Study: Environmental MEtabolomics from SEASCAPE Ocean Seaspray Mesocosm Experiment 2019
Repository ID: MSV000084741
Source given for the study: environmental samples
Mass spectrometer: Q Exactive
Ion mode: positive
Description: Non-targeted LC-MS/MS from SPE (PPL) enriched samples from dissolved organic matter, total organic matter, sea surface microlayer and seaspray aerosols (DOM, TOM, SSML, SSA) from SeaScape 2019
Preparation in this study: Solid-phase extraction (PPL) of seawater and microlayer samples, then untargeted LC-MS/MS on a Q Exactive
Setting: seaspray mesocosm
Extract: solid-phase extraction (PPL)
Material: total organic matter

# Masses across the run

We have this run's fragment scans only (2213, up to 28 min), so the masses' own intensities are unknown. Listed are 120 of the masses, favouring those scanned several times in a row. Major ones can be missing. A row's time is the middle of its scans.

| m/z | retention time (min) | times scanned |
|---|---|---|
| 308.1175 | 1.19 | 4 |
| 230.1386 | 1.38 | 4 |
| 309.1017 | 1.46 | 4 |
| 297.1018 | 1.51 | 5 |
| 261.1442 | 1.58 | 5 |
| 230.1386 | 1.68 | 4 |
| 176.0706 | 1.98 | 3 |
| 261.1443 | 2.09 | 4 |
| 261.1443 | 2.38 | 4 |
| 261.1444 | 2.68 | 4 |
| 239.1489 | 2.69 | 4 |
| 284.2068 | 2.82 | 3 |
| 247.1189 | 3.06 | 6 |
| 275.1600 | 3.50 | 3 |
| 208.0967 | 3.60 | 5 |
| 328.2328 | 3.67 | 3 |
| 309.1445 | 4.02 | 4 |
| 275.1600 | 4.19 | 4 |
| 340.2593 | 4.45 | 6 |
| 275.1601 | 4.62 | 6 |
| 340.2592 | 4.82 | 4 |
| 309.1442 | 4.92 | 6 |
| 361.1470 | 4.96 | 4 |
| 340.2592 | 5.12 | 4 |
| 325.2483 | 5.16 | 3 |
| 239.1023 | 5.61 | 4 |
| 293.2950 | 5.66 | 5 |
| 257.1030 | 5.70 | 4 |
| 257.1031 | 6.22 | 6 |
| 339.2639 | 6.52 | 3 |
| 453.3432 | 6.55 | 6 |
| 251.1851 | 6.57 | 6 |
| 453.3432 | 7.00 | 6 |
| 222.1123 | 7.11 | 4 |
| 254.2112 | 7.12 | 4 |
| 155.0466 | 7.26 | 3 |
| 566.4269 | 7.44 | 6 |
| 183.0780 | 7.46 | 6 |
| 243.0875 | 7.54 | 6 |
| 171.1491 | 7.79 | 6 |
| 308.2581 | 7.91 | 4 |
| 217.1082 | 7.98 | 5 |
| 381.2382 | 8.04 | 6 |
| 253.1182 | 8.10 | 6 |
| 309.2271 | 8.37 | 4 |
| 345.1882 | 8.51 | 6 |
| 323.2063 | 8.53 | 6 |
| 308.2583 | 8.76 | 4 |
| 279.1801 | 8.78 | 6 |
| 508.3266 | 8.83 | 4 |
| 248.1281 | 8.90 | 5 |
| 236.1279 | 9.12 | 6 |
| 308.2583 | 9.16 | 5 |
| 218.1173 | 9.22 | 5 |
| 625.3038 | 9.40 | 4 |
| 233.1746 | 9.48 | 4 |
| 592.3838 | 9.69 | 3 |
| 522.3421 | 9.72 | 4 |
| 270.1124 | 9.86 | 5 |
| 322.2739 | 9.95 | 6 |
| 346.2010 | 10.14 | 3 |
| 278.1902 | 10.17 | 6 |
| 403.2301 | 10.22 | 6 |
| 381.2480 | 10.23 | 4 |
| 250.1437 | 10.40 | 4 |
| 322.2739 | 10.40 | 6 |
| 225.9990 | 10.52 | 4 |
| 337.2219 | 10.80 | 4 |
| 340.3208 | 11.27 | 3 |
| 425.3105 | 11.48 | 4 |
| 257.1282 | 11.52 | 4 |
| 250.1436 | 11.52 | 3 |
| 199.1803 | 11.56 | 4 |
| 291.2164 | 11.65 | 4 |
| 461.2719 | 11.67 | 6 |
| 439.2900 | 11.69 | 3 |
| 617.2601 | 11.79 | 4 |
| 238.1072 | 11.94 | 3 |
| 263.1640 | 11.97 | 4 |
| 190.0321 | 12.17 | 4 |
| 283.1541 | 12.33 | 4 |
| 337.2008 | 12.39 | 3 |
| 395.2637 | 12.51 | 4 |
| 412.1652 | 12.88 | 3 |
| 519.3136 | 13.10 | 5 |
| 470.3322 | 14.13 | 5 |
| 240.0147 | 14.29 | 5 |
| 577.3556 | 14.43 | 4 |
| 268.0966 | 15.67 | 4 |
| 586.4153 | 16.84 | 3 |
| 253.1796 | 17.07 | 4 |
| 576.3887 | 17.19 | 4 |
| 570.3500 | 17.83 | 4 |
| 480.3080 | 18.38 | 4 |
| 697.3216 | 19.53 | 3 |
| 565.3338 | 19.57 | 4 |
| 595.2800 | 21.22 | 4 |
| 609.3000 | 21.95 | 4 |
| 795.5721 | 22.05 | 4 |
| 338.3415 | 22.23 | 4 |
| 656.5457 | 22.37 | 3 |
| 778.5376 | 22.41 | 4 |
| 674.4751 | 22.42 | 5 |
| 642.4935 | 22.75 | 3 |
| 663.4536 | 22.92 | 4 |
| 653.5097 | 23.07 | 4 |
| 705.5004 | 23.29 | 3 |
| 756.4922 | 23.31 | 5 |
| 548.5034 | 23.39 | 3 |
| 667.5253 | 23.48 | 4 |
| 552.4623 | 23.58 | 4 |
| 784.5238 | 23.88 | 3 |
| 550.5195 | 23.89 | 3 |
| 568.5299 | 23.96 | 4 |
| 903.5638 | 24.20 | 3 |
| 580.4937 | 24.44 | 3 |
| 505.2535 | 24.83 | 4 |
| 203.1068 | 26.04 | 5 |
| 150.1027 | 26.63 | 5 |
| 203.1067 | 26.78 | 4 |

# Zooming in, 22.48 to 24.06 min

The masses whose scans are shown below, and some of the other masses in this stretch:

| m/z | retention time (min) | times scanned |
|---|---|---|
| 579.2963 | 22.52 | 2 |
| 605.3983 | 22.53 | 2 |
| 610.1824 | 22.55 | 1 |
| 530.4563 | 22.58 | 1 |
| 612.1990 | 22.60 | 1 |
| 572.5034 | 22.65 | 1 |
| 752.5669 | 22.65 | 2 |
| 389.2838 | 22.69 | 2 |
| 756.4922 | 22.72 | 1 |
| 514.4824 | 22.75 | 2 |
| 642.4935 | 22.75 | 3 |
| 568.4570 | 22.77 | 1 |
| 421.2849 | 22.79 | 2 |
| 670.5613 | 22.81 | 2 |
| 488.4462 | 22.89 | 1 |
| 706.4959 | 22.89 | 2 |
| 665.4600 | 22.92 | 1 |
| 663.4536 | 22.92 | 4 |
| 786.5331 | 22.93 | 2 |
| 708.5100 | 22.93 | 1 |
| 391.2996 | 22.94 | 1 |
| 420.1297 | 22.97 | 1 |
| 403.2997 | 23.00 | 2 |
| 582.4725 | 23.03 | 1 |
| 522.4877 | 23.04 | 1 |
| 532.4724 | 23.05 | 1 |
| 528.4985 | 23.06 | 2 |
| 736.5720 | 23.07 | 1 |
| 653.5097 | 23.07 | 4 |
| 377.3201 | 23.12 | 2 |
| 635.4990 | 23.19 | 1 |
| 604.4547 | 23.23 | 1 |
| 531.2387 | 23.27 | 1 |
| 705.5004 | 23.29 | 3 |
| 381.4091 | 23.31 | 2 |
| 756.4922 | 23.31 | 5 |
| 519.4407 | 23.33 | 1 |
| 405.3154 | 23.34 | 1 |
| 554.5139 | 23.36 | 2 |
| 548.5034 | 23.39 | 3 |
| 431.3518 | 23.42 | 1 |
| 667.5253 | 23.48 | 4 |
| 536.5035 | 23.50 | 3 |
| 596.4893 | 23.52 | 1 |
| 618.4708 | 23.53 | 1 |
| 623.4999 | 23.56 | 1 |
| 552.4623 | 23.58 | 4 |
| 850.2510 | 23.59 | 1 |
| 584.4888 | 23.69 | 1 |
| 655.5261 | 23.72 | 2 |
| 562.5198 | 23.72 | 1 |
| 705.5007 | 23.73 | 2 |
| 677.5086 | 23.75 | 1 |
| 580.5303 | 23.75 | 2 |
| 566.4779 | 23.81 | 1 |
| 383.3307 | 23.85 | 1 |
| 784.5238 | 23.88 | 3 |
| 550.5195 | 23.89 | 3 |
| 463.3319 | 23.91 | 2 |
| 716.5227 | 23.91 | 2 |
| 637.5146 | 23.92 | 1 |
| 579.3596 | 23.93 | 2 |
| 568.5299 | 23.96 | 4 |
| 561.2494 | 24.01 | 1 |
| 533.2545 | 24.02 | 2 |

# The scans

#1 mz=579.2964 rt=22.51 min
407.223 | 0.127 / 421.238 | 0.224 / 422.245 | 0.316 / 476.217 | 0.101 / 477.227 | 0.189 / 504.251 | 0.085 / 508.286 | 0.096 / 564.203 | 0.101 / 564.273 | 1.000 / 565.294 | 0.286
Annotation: Ion C35H39N4O4+, likely [M+H]+ of C35H38N4O4; structure open. (p = 0.91).
Annotated peaks:
407.223 C27H27N4+
477.227 C30H29N4O2+
564.273 C34H36N4O4+•
Ranked candidates for C35H38N4O4 [M+H]+:
CCC1=C(C)C2=NC1=CC1=C(C)C3=C(O)CC(=C4NC(=C(C)C5=NC(=C2)C(C(C)=O)=C5C)C(C)C4CCC(=O)OC)C3=N1 0.12
CCC(O)=C1C2=NC(=C1C)C=C1NC(=C3CC(=O)C4=C(C)C(=CC5=NC(=C2)C(C)=C5CC)N=C34)C(CCC(=O)OC)C1C 0.06
none of these 0.82

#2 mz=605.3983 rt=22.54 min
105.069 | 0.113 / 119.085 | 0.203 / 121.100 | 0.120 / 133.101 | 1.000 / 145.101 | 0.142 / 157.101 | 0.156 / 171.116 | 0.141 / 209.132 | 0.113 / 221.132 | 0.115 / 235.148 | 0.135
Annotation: Tentative composition C42H53O3+. (p = 0.77).
Annotated peaks:
105.069 C8H9+
119.085 C9H11+
121.100 C9H13+
133.101 C10H13+
145.101 C11H13+
157.101 C12H13+
171.116 C13H15+
209.132 C16H17+
221.132 C17H17+
235.148 C18H19+

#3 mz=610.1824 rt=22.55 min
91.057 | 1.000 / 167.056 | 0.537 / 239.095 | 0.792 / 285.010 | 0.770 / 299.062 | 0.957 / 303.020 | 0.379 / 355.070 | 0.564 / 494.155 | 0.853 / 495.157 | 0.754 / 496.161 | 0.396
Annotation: Reads as siloxane background ion. A better scan would help confirm this. (p = 0.89)

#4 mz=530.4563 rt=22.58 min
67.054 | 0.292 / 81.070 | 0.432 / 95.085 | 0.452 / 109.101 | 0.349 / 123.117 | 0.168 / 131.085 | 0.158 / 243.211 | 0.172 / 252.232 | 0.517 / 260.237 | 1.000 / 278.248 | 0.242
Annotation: Ion C34H60NO3+, likely [M+H]+ of C34H59NO3; structure open. (p = 0.82).
Annotated peaks:
67.054 C5H7+
81.070 C6H9+
95.085 C7H11+
109.101 C8H13+
123.117 C9H15+
131.085 C10H11+
243.211 C18H27+
252.232 C16H30NO+
260.237 C18H30N+
278.248 C18H32NO+

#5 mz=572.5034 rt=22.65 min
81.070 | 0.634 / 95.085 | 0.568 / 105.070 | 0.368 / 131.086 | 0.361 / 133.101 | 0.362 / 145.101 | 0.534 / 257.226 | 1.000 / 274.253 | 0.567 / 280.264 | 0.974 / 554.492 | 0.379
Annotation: Tentative composition C37H66NO3+. (p = 0.78).
Annotated peaks:
81.070 C6H9+
95.085 C7H11+
105.070 C8H9+
131.086 C10H11+
133.101 C10H13+
145.101 C11H13+
257.226 C19H29+
274.253 C19H32N+
280.264 C18H34NO+
554.492 C37H64NO2+ (H2O lost)

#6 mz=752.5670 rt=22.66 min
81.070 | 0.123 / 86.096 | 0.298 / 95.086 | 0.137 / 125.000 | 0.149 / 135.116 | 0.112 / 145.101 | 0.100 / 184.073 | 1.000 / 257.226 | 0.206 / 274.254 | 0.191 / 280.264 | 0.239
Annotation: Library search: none. Formula: undetermined. Low-mass fragments fit 145.101 C11H13+, 95.086 C7H11+, 86.096 C5H12N+, 81.070 C6H9+.

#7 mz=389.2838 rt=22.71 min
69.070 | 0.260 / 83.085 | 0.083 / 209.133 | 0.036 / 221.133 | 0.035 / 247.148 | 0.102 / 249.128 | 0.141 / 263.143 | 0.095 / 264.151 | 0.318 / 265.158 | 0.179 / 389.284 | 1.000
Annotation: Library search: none. Candidate ion formulas, none certain: C28H37O+, score 0.88. If C28H37O+: assigned ions: 265.158 C19H21O+, 263.143 C19H19O+, 249.128 C18H17O+, 247.148 C19H19+, 221.133 C17H17+, 209.133 C16H17+, 83.085 C6H11+, 69.070 C5H9+.

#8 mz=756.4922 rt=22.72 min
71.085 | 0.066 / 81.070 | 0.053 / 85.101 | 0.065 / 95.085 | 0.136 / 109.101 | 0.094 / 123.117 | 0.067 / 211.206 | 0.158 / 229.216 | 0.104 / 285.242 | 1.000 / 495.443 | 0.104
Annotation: sulfoquinovosyldiacylglycerol; SQDG 14:0_14:0; C37H70O12S; [M+NH4]+.
Annotated peaks:
71.085 C5H11+
81.070 C6H9+
85.101 C6H13+
95.085 C7H11+
109.101 C8H13+
123.117 C9H15+
211.206 C14H27O+
229.216 C14H29O2+
285.242 C17H33O3+
495.443 C34H57NO+•

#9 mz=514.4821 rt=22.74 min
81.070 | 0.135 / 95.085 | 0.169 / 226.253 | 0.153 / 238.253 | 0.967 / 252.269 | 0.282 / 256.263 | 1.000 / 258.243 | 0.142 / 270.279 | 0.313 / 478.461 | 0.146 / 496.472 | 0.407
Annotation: A weak lead: Cer 31:0;O3, C31H63NO4, [M+H]+. (p = 0.61).
Annotated peaks:
81.070 C6H9+
95.085 C7H11+
226.253 C15H32N+
238.253 C16H32N+
252.269 C17H34N+
256.263 C16H34NO+
258.243 C15H32NO2+
270.279 C17H36NO+
478.461 C31H60NO2+ (2 H2O lost)
496.472 C31H62NO3+ (H2O lost)

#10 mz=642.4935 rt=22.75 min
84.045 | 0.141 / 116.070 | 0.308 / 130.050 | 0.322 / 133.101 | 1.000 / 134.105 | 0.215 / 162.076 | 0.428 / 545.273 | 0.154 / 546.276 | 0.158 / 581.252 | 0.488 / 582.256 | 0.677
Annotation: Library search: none. Formula: undetermined. Low-mass fragments fit 162.076 C6H12NO4+, 133.101 C10H13+, 130.050 C5H8NO3+, 116.070 C5H10NO2+, 84.045 C4H6NO+.

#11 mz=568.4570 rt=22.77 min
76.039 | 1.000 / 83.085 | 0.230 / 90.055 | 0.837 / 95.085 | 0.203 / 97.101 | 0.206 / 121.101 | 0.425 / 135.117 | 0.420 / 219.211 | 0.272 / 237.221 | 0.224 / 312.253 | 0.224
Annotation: Ion C33H62NO6+, likely [M+H]+ of C33H61NO6; structure open. (p = 0.96).
Annotated peaks:
76.039 C2H6NO2+
83.085 C6H11+
90.055 C3H8NO2+
95.085 C7H11+
97.101 C7H13+
121.101 C9H13+
135.117 C10H15+
219.211 C16H27+
237.221 C16H29O+
312.253 C18H34NO3+

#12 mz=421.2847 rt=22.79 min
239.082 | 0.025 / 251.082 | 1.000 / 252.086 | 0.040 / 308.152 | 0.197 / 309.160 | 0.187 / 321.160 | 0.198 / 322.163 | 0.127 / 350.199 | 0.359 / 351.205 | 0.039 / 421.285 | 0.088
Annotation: Ion C27H37N2O2+, likely [M+H]+ of C27H36N2O2; structure open. (p = 1.00).
Annotated peaks:
251.082 C15H11N2O2+
308.152 C19H20N2O2+•
309.160 C19H21N2O2+
321.160 C20H21N2O2+
350.199 C22H26N2O2+•
421.285 precursor
Ranked candidates for C27H36N2O2 [M+H]+:
1-(2-ethylhexylamino)-4-(pentylamino)anthracene-9,10-dione, CCCCCNc1ccc(NCC(CC)CCCC)c2c1C(=O)c1ccccc1C2=O 0.10
CCCCCCCCNc1ccc(NCCCCC)c2c1C(=O)c1ccccc1C2=O (in silico) 0.09
CCCCC(CC)CNc1ccc(NCCC(C)C)c2c1C(=O)c1ccccc1C2=O 0.09
none of these 0.72

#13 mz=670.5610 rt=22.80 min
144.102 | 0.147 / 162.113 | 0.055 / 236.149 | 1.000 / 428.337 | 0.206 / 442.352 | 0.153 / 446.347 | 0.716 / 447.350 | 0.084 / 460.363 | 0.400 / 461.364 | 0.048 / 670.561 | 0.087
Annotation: Lipid: DGTS 29:0 (C39H75NO7, [M+H]+). Sum composition; the individual chains are not resolved.
Annotated peaks:
144.102 C7H14NO2+
162.113 C7H16NO3+
236.149 C10H22NO5+
428.337 C24H46NO5+
442.352 C25H48NO5+
446.347 C24H48NO6+
460.363 C25H50NO6+
670.561 precursor

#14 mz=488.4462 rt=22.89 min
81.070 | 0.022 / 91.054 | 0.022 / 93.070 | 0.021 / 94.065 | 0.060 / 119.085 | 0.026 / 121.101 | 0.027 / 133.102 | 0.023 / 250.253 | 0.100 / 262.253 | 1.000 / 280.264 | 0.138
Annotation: Ion formula C32H58NO2+; adduct and structure open. (p = 0.99).
Annotated peaks:
94.065 C6H8N+
250.253 C17H32N+
262.253 C18H32N+
280.264 C18H34NO+

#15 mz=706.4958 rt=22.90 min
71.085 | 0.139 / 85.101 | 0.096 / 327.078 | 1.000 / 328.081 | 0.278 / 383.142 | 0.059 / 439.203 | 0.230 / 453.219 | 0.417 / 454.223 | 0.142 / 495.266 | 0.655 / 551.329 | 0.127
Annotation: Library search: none. Formula: undetermined. Low-mass fragments fit 85.101 C6H13+, 71.085 C5H11+.

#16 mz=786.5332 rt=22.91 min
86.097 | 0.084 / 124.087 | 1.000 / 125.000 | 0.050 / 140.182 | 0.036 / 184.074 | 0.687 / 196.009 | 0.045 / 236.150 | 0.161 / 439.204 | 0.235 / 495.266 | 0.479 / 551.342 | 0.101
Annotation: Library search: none. Formula: undetermined. Low-mass fragments fit 124.087 C6H10N3+, 86.097 C5H12N+.

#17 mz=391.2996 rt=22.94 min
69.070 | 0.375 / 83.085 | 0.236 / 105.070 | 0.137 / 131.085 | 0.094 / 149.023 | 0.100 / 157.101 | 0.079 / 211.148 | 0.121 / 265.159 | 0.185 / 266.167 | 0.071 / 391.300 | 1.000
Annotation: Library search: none. Candidate ion formulas, none certain: C28H39O+, score 0.71. If C28H39O+: fragment formulas: 265.159 C19H21O+, 211.148 C16H19+, 157.101 C12H13+, 131.085 C10H11+, 105.070 C8H9+, 83.085 C6H11+, 69.070 C5H9+.

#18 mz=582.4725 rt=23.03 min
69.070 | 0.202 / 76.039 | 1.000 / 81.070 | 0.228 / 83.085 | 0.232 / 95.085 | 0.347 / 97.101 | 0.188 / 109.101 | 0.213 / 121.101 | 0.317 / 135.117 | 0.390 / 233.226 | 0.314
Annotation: Ion C34H64NO6+, likely [M+H]+ of C34H63NO6; structure open. (p = 0.90).
Annotated peaks:
69.070 C5H9+
76.039 C2H6NO2+
81.070 C6H9+
83.085 C6H11+
95.085 C7H11+
97.101 C7H13+
109.101 C8H13+
121.101 C9H13+
135.117 C10H15+
233.226 C17H29+

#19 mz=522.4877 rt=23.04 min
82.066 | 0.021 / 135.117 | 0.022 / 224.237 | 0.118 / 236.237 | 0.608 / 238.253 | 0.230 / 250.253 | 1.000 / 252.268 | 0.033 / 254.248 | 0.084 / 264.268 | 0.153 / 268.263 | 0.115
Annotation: A weak lead: Cer 33:2;O2, C33H63NO3, [M+H]+. (p = 0.54).
Annotated peaks:
224.237 C15H30N+
236.237 C16H30N+
238.253 C16H32N+
250.253 C17H32N+
254.248 C16H32NO+
264.268 C18H34N+
268.263 C17H34NO+

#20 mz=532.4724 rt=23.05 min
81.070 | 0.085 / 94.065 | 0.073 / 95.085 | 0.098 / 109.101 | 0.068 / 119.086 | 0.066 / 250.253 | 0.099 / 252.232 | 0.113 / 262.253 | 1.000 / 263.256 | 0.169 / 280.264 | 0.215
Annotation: Ion C34H62NO3+, likely [M+H]+ of C34H61NO3; structure open. (p = 0.90).
Annotated peaks:
81.070 C6H9+
94.065 C6H8N+
95.085 C7H11+
109.101 C8H13+
119.086 C9H11+
250.253 C17H32N+
252.232 C16H30NO+
262.253 C18H32N+
280.264 C18H34NO+

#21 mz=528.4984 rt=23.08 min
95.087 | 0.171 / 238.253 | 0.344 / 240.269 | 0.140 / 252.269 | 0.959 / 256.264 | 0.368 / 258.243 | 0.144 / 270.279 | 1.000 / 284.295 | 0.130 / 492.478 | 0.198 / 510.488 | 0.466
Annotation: Ion C32H66NO4+, likely [M+H]+ of C32H65NO4; structure open. (p = 0.99).
Annotated peaks:
238.253 C16H32N+
240.269 C16H34N+
252.269 C17H34N+
256.264 C16H34NO+
258.243 C15H32NO2+
270.279 C17H36NO+
284.295 C18H38NO+
492.478 C32H62NO2+ (2 H2O lost)
510.488 C32H64NO3+ (H2O lost)

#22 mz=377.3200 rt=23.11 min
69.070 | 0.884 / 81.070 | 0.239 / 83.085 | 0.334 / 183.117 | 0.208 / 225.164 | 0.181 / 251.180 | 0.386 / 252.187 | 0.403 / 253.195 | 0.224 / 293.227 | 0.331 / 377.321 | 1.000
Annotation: Ion formula C28H41+; adduct and structure open. (p = 1.00). Likely class: Steroids and steroid derivatives.
Annotated peaks:
69.070 C5H9+
81.070 C6H9+
83.085 C6H11+
183.117 C14H15+
225.164 C17H21+
251.180 C19H23+
252.187 C19H24+•
253.195 C19H25+
293.227 C22H29+ (C6H12 lost)
377.321 precursor

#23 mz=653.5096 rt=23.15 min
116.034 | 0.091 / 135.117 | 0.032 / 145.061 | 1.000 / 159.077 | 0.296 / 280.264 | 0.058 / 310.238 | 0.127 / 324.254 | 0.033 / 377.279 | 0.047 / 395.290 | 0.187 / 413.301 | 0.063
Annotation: Ion C37H69N2O7+, likely [M+H]+ of C37H68N2O7; structure open. (p = 0.99). Likely class: Carboxylic acids and derivatives.
Annotated peaks:
116.034 C4H6NO3+
145.061 C5H9N2O3+
159.077 C6H11N2O3+
280.264 C18H34NO+
310.238 C18H32NO3+
377.279 C22H37N2O3+
395.290 C22H39N2O4+
413.301 C22H41N2O5+
Ranked candidates for C37H68N2O7 [M+H]+:
CC(C)CCCCCCCC=CCCC(=O)OC(CCCCCCCCCCCC(C)C)CC(=O)NCC(=O)NC(CO)C(=O)O 0.46
CCCCCC=CCCCCCCCC(=O)OC(CCCCCCCC)CCCCCCCC(=O)NCC(=O)NC(CO)C(=O)O 0.09
none of these 0.45

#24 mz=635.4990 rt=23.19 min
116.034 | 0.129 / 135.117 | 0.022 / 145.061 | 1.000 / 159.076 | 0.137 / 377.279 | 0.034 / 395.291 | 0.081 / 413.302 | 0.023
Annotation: Tentative composition C37H67N2O6+. (p = 0.55).
Annotated peaks:
116.034 C4H6NO3+
145.061 C5H9N2O3+
159.076 C6H11N2O3+
395.291 C22H39N2O4+

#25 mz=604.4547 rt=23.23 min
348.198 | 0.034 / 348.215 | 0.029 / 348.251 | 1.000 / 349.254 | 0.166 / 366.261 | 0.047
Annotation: Ion C34H63NNaO6+, likely [M+Na]+ of C34H63NO6; structure open. (p = 0.83).
Annotated peaks:
348.251 C19H35NNaO3+
366.261 C19H37NNaO4+

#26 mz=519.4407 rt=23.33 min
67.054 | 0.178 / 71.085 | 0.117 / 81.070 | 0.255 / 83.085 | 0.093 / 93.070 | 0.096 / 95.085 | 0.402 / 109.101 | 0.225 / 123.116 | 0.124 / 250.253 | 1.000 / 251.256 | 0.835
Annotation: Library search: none. Formula: undetermined. Low-mass fragments fit 123.116 C9H15+, 109.101 C8H13+, 95.085 C7H11+, 93.070 C7H9+, 83.085 C6H11+, 81.070 C6H9+, 71.085 C5H11+, 67.054 C5H7+.

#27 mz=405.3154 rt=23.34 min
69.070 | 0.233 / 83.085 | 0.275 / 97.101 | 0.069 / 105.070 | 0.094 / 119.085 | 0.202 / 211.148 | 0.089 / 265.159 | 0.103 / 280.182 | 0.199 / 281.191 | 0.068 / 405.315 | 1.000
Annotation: Tentative composition C29H41O+. A better scan would help confirm this. (p = 0.75).
Annotated peaks:
69.070 C5H9+
83.085 C6H11+
97.101 C7H13+
105.070 C8H9+
119.085 C9H11+
211.148 C16H19+
265.159 C19H21O+
280.182 C20H24O+•
281.191 C20H25O+
405.315 precursor

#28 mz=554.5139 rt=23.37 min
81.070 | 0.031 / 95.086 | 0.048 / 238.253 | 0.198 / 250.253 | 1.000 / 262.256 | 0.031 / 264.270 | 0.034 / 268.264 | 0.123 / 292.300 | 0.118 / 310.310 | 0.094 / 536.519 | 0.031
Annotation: Likely the lipid Cer 34:1;O3 (C34H67NO4, [M+H]+). (p = 0.80).
Annotated peaks:
95.086 C7H11+
238.253 C16H32N+
250.253 C17H32N+
268.264 C17H34NO+
292.300 C20H38N+
310.310 C20H40NO+

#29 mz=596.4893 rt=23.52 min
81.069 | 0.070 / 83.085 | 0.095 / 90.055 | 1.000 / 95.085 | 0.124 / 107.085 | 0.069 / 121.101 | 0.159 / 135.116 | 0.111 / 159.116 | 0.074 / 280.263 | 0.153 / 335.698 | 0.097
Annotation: Tentative composition C35H66NO6+. (p = 0.51).
Annotated peaks:
81.069 C6H9+
83.085 C6H11+
95.085 C7H11+
107.085 C8H11+
121.101 C9H13+
135.116 C10H15+
159.116 C12H15+
280.263 C18H34NO+

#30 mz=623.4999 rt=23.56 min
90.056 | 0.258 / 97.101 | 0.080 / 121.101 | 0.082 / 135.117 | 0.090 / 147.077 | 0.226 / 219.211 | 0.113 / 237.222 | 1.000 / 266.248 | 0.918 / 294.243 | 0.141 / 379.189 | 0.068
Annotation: Tentative composition C36H67N2O6+. (p = 0.63).
Annotated peaks:
97.101 C7H13+
121.101 C9H13+
135.117 C10H15+
147.077 C5H11N2O3+
219.211 C16H27+
237.222 C16H29O+
266.248 C17H32NO+
294.243 C18H32NO2+

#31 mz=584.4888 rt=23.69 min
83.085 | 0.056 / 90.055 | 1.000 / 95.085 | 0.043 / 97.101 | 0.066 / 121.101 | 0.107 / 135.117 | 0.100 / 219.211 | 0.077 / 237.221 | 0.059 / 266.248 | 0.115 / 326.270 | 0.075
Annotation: Tentative composition C34H66NO6+. (p = 0.87). Likely class: Carboxylic acids and derivatives.
Annotated peaks:
83.085 C6H11+
90.055 C3H8NO2+
95.085 C7H11+
97.101 C7H13+
121.101 C9H13+
135.117 C10H15+
219.211 C16H27+
237.221 C16H29O+
266.248 C17H32NO+
326.270 C19H36NO3+

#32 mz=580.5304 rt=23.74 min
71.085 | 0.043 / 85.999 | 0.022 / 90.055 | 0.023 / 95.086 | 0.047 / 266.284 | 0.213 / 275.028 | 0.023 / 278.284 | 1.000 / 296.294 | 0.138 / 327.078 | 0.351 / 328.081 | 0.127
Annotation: A weak lead: Cer 36:2;O3, C36H69NO4, [M+H]+. (p = 0.54).
Annotated peaks:
71.085 C5H11+
95.086 C7H11+
266.284 C18H36N+
278.284 C19H36N+
296.294 C19H38NO+

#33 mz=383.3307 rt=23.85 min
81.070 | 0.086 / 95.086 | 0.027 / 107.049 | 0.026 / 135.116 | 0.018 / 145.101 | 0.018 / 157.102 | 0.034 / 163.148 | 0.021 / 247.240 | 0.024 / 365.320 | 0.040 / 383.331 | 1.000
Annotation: Ion C27H43O+, likely [M+H]+ of C27H42O; structure open. (p = 0.79). Likely class: Steroids and steroid derivatives.
Annotated peaks:
81.070 C6H9+
95.086 C7H11+
107.049 C7H7O+
135.116 C10H15+
145.101 C11H13+
157.102 C12H13+
163.148 C12H19+
365.320 C27H41+ (H2O lost)
383.331 precursor
Ranked candidates:
3,5-cholestadien-7-one, CC(C)CCCC(C)C1CCC2C3C(=O)C=C4C=CCCC4(C)C3CCC12C as [M+H]+ 0.51
CC(C)CCCC(C)C1CCC2C3=CC=C4CC(=O)CCC4(C)C3CCC21C as [M+H]+ 0.13
7-Oxocholesterol, CC(C)CCCC(C)C1CCC2C3C(=O)C=C4CC(O)CCC4(C)C3CCC12C as [M+H-H2O]+ 0.04
CC(C)CCCC(C)C1CCC2C3C(C=O)=C4C=CCCC4(C)C3CCC12C as [M+H]+ 0.04
none of these 0.28

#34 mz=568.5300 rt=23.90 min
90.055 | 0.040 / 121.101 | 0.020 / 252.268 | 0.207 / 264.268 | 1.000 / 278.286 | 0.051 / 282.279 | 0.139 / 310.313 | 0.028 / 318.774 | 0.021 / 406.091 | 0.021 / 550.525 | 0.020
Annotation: Ion C35H70NO4+, likely [M+H]+ of C35H69NO4; structure open. (p = 0.95).
Annotated peaks:
90.055 C3H8NO2+
252.268 C17H34N+
264.268 C18H34N+
282.279 C18H36NO+

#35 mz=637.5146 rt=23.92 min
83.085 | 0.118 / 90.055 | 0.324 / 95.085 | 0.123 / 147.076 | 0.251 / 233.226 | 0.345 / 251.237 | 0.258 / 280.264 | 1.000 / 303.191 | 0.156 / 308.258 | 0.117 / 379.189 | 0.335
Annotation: Tentative composition C37H69N2O6+. (p = 0.51).
Annotated peaks:
83.085 C6H11+
90.055 C3H8NO2+
95.085 C7H11+
147.076 C5H11N2O3+
233.226 C17H29+
251.237 C17H31O+
280.264 C18H34NO+
303.191 C14H27N2O5+
308.258 C19H34NO2+

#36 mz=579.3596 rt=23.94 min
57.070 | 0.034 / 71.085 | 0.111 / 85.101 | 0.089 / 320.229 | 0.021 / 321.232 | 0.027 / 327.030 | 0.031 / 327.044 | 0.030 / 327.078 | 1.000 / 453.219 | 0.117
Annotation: Ion C36H52O4P+, likely [M+H]+ of C36H51O4P; structure open. (p = 0.96).
Annotated peaks:
71.085 C5H11+
85.101 C6H13+
327.078 C18H16O4P+
453.219 C27H34O4P+
Ranked candidates for C36H51O4P [M+H]+:
bis(4-nonylphenyl) phenyl phosphate, CCCCCCCCCc1ccc(OP(=O)(Oc2ccccc2)Oc2ccc(CCCCCCCCC)cc2)cc1 0.05
bis(2-nonylphenyl) phenyl phosphate, CCCCCCCCCc1ccccc1OP(=O)(Oc1ccccc1)Oc1ccccc1CCCCCCCCC 0.05
none of these 0.90

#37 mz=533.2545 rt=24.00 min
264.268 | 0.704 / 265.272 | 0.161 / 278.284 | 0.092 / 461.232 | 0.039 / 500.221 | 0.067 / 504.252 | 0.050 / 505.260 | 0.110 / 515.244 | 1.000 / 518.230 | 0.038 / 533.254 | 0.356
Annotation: Tentative composition C33H33N4O3+. (p = 0.69).
Annotated peaks:
505.260 C32H33N4O2+ (CO lost)
515.244 C33H31N4O2+ (H2O lost)
533.254 precursor
Ranked candidates for C33H32N4O3 [M+H]+:
C=CC1=C(C)C2=NC1=CC1=NC(=CC3=C(C)C4=C(O)C5(O)C(=O)CCC6C(=C5C4=N3)NC(=C2)C6C)C(CC)=C1C 0.13
none of these 0.87

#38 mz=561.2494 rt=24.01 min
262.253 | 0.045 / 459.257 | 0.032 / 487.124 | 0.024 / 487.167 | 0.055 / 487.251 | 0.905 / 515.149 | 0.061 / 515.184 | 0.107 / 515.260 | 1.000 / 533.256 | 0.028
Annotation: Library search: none. Candidate ion formulas, none certain: C28H42NaO8S+, score 0.14.

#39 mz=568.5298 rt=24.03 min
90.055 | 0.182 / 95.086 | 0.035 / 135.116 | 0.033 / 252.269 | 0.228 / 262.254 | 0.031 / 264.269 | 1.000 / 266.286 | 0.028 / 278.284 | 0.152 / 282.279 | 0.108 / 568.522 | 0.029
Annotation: Ion C35H70NO4+, likely [M+H]+ of C35H69NO4; structure open. (p = 0.96). Likely class: Sphingolipids.
Annotated peaks:
90.055 C3H8NO2+
252.269 C17H34N+
264.269 C18H34N+
278.284 C19H36N+
282.279 C18H36NO+

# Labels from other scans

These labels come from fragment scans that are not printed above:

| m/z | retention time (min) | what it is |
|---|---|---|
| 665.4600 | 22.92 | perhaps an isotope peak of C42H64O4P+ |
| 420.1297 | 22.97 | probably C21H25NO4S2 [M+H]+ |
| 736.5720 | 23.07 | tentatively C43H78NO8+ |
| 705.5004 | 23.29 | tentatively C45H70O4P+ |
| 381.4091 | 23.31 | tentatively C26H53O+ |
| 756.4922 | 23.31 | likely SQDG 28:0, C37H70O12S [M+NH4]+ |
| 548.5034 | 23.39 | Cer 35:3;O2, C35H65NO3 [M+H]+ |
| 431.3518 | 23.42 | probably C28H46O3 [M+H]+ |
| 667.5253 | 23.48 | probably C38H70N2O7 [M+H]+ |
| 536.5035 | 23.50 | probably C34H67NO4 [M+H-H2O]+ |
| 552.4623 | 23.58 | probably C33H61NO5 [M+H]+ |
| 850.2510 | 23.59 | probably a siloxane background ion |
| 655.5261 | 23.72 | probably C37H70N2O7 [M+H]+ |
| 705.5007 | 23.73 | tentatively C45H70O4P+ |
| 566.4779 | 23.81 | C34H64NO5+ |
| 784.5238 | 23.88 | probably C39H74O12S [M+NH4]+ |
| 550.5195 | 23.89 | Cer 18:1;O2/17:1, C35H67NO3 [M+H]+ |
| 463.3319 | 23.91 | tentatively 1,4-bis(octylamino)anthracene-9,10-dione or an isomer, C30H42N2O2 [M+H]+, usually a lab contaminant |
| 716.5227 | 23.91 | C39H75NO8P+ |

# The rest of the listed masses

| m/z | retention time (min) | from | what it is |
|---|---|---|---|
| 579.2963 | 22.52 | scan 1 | probably C35H38N4O4 [M+H]+ |
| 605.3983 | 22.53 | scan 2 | tentatively C42H53O3+ |
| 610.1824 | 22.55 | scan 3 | probably a siloxane background ion |
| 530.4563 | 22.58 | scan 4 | probably C34H59NO3 [M+H]+ |
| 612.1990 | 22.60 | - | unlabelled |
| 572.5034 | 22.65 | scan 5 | tentatively C37H66NO3+ |
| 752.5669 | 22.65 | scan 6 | unlabelled |
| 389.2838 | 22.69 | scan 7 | unlabelled |
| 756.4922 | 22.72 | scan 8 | SQDG 14:0_14:0, C37H70O12S [M+NH4]+ |
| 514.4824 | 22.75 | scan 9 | tentatively Cer 31:0;O3, C31H63NO4 [M+H]+ |
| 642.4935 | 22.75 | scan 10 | unlabelled |
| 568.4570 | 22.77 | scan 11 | probably C33H61NO6 [M+H]+ |
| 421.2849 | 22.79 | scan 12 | probably C27H36N2O2 [M+H]+ |
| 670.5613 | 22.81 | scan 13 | DGTS 29:0, C39H75NO7 [M+H]+ |
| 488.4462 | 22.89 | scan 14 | C32H58NO2+ |
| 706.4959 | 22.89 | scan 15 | unlabelled |
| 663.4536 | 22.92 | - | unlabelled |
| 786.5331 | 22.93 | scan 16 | unlabelled |
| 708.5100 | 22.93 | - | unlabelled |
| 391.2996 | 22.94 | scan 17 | unlabelled |
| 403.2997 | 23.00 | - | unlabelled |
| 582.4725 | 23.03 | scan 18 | probably C34H63NO6 [M+H]+ |
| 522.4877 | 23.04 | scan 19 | tentatively Cer 33:2;O2, C33H63NO3 [M+H]+ |
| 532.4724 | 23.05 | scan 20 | probably C34H61NO3 [M+H]+ |
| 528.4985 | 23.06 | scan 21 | probably C32H65NO4 [M+H]+ |
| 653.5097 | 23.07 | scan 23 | probably C37H68N2O7 [M+H]+ |
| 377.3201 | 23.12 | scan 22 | C28H41+ |
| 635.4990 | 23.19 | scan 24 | tentatively C37H67N2O6+ |
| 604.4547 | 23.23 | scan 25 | probably C34H63NO6 [M+Na]+ |
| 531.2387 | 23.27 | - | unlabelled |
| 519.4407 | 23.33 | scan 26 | unlabelled |
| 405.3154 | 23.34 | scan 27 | tentatively C29H41O+ |
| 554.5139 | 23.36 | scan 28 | likely Cer 34:1;O3, C34H67NO4 [M+H]+ |
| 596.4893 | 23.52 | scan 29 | tentatively C35H66NO6+ |
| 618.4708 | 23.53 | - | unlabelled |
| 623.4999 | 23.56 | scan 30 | tentatively C36H67N2O6+ |
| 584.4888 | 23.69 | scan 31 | tentatively C34H66NO6+ |
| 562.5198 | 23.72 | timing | probably [M+H-H2O]+ of the molecule that gives 580.5303 (tentatively Cer 36:2;O3) |
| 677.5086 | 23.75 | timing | probably [M+Na]+ of the molecule that gives 655.5261 (C37H70N2O7) |
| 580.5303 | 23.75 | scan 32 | tentatively Cer 36:2;O3, C36H69NO4 [M+H]+ |
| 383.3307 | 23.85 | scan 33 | probably C27H42O [M+H]+ |
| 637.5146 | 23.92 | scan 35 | tentatively C37H69N2O6+ |
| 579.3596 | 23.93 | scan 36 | probably C36H51O4P [M+H]+ |
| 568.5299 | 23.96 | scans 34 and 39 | probably C35H69NO4 [M+H]+ |
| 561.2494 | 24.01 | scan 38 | unlabelled |
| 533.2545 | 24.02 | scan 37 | tentatively C33H33N4O3+ |

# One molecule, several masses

- At 23.72 min, 2 masses probably come from one molecule, C37H70N2O7: 655.5261 [M+H]+ and 677.5086 [M+Na]+.
- At 23.75 min, 2 masses probably come from one molecule, tentatively Cer 36:2;O3 (C36H69NO4): 580.5303 [M+H]+ and 562.5198 [M+H-H2O]+.